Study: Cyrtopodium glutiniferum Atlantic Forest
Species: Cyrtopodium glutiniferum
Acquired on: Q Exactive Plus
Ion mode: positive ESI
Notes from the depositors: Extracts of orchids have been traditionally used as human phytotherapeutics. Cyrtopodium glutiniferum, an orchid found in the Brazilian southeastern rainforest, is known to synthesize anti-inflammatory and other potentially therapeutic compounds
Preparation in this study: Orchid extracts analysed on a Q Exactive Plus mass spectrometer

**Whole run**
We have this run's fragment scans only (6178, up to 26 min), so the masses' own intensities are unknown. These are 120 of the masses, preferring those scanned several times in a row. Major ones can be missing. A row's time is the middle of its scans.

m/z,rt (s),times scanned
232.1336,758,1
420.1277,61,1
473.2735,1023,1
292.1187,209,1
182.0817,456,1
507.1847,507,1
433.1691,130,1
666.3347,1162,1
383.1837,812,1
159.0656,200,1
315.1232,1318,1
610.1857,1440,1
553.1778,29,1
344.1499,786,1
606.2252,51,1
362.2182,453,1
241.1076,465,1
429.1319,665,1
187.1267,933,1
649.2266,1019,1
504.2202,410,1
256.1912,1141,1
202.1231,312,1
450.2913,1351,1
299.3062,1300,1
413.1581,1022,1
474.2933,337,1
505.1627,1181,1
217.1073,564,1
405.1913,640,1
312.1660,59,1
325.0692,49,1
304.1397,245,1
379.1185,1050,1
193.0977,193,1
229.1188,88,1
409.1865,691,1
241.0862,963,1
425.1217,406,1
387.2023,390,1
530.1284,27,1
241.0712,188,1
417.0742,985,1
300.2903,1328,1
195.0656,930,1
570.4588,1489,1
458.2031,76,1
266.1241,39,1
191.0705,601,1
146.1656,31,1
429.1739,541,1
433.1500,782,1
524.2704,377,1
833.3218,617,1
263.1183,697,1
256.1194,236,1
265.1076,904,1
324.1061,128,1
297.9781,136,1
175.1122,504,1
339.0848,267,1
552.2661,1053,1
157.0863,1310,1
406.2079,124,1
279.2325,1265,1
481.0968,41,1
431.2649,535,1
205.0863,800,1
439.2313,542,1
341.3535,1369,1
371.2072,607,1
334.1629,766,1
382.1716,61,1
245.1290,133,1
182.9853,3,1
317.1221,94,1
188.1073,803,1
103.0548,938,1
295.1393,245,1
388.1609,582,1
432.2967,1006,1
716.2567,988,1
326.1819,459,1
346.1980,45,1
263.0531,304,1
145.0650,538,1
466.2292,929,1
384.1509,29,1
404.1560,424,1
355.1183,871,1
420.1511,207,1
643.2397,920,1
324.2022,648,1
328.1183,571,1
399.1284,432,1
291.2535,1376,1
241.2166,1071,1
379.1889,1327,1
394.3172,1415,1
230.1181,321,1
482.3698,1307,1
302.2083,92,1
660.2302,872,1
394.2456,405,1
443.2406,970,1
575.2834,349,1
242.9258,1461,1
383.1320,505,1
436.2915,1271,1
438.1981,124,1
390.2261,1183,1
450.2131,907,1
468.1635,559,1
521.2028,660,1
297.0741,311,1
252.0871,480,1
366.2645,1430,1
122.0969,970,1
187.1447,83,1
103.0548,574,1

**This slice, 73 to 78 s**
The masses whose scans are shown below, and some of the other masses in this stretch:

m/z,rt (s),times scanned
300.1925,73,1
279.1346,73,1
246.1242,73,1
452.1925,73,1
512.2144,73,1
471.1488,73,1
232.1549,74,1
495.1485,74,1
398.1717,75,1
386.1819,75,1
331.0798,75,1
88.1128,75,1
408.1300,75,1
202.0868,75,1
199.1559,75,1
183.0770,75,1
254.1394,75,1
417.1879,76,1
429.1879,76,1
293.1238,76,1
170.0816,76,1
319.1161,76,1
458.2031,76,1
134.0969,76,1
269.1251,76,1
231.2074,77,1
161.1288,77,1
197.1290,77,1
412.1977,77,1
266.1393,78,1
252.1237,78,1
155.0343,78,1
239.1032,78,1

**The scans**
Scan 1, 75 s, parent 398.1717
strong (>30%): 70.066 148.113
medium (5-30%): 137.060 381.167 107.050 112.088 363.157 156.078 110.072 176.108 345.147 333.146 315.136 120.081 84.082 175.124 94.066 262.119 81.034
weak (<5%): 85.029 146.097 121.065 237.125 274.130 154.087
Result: C21H24N3O5+; most likely C21H23N3O5 as [M+H]+. No structure assigned. This scan alone may not settle the call.

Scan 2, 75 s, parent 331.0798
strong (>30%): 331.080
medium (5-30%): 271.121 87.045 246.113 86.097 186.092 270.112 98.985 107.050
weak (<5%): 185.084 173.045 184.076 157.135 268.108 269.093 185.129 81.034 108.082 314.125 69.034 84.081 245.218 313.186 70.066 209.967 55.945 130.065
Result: By mass alone: 108.082 C7H10N+, 107.050 C7H7O+, 87.045 C4H7O2+, 86.097 C5H12N+, 81.034 C5H5O+.

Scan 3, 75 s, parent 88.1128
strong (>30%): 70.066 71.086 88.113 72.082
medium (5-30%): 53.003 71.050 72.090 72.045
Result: Neutral losses: NH3 to 71.086.

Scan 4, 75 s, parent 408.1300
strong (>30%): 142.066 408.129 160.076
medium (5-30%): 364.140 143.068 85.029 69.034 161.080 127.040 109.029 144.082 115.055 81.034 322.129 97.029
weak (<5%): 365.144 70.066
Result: Neutral losses: CO2 to 364.140. C19H22NO9+; most likely C19H21NO9 as [M+H]+. No structure assigned.
Ranked candidates for C19H21NO9 [M+H]+: O=C(O)CC(=O)OCC1OC(OCc2cnc3ccccc3c2)C(O)C(O)C1O (in silico), p=0.06; O=C(O)CC(=O)OCC1OC(OCc2ccc3cccnc3c2)C(O)C(O)C1O (in silico), p=0.04; something else, p=0.90

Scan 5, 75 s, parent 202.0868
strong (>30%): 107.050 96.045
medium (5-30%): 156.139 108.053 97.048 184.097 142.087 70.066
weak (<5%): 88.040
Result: Best ion formula, uncertain: C12H12NO2+.
Ranked candidates for C12H11NO2 [M+H]+: 1-[(4-hydroxyphenyl)methyl]pyrrole-2-carbaldehyde, O=Cc1cccn1Cc1ccc(O)cc1, p=0.06; 4-(pyridin-3-yloxymethyl)phenol, Oc1ccc(COc2cccnc2)cc1, p=0.06; 1-[(4-hydroxyphenyl)methyl]pyridin-4-one, O=c1ccn(Cc2ccc(O)cc2)cc1, p=0.03; something else, p=0.85

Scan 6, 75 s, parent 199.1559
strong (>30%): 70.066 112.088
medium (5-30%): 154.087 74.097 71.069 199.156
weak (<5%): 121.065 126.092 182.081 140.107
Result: Composition C9H19N4O+; not identified further.

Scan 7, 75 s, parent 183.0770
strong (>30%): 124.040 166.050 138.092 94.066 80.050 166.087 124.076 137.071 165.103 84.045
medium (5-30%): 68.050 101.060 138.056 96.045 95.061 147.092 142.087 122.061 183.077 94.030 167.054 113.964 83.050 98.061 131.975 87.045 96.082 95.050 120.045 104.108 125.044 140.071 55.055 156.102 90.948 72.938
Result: Neutral losses: NH3 to 166.050, CH3NO to 138.056, CH2O2 to 137.071. C8H11N2O3+; most likely C8H10N2O3 as [M+H]+. No structure assigned.

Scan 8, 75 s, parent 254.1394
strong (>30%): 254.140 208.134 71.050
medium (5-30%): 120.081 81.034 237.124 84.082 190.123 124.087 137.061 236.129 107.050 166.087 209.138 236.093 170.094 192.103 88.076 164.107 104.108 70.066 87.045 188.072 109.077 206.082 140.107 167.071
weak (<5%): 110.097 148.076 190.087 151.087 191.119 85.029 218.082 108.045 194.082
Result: Neutral losses: H2O to 236.129, CH2O2 to 208.134, CH2O2 + H2O to 190.123. C13H20NO4+; most likely C13H19NO4 as [M+H]+. No structure assigned.

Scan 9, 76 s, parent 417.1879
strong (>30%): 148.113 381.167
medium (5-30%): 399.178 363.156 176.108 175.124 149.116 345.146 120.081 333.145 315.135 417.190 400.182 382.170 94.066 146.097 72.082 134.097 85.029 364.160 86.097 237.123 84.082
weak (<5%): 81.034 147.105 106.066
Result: Best formula C18H28N2O9 as [M+H]+; not identified further.

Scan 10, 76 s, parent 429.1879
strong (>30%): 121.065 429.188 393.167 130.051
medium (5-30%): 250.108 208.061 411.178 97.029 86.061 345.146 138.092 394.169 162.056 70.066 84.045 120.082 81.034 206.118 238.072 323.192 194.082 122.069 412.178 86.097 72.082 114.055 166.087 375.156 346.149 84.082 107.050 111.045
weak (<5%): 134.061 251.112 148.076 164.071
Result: C19H29N2O9+; most likely C19H28N2O9 as [M+H]+. No structure assigned.

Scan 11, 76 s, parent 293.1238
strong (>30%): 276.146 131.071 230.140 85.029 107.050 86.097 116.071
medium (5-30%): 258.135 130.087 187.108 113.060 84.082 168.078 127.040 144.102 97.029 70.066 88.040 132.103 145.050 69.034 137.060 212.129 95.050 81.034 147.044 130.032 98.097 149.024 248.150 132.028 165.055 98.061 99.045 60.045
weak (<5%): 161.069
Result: Neutral losses: C6H10O5 to 131.071, C6H12O6 to 113.060. By mass alone: 131.071 C6H11O3+, 130.087 C6H12NO2+, 116.071 C5H10NO2+, 86.097 C5H12N+, 85.029 C4H5O2+. Often a marker: 86.097 (leucine or isoleucine immonium); isomers are possible.

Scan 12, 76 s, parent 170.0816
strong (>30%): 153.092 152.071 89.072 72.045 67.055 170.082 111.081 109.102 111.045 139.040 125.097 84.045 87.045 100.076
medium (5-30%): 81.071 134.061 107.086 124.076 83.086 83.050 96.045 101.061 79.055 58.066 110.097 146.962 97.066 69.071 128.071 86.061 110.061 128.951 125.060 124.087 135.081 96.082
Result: Neutral losses: H2O to 152.071, CH5N to 139.040, 2 H2O to 134.061, CH2O2 to 124.076. Composition C8H12NO3+; not identified further.

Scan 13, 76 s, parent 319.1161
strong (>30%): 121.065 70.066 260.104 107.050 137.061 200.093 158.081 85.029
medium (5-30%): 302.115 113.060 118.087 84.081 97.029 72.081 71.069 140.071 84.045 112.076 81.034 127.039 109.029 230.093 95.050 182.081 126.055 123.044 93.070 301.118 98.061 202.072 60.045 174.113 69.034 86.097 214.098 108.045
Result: By mass alone: 137.061 C8H9O2+, 121.065 C8H9O+, 113.060 C6H9O2+, 107.050 C7H7O+, 85.029 C4H5O2+.

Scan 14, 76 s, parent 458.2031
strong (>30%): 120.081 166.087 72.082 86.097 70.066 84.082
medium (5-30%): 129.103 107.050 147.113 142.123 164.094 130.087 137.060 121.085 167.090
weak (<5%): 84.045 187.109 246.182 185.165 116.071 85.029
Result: Best ion formula, uncertain: C21H32NO10+.

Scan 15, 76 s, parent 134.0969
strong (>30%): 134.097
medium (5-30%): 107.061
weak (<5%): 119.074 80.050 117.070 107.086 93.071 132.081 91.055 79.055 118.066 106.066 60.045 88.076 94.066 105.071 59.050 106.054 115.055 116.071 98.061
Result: Neutral losses: NH3 to 117.070, HCN to 107.086, C2H4 to 106.066. Composition C9H12N+; not identified further. Possibly formed in the source.

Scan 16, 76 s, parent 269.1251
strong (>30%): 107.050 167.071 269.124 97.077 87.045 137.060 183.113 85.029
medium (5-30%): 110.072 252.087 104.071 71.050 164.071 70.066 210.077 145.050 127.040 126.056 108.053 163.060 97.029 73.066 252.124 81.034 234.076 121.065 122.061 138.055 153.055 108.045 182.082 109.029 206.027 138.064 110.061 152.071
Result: By mass alone: 110.072 C5H8N3+, 107.050 C7H7O+, 97.077 C5H9N2+, 87.045 C4H7O2+, 85.029 C4H5O2+. Often a marker: 110.072 (histidine immonium); isomers are possible. Ranked ion formulas (unconfirmed): C11H17N4O4+, score 0.62. Top candidate: [M+H]+ of C11H16N4O4.

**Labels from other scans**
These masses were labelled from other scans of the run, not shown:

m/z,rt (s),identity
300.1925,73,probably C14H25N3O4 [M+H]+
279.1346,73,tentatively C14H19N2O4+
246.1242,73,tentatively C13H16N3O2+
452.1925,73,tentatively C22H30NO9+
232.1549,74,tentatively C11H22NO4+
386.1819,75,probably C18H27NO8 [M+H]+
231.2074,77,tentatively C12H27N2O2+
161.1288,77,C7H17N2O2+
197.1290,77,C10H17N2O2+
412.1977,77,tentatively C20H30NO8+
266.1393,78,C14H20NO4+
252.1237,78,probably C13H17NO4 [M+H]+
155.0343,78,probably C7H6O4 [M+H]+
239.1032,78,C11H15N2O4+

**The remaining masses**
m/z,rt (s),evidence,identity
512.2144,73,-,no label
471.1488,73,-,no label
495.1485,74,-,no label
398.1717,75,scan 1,probably C21H23N3O5 [M+H]+
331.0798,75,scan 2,no label
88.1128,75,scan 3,no label
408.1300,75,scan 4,probably C19H21NO9 [M+H]+
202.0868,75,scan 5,tentatively C12H12NO2+
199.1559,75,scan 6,C9H19N4O+
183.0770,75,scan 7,probably C8H10N2O3 [M+H]+
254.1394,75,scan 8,probably C13H19NO4 [M+H]+
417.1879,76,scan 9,probably C18H28N2O9 [M+H]+
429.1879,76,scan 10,probably C19H28N2O9 [M+H]+
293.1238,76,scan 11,no label
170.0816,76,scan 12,C8H12NO3+
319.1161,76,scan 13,no label
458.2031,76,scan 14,tentatively C21H32NO10+
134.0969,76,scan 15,C9H12N+
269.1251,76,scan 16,no label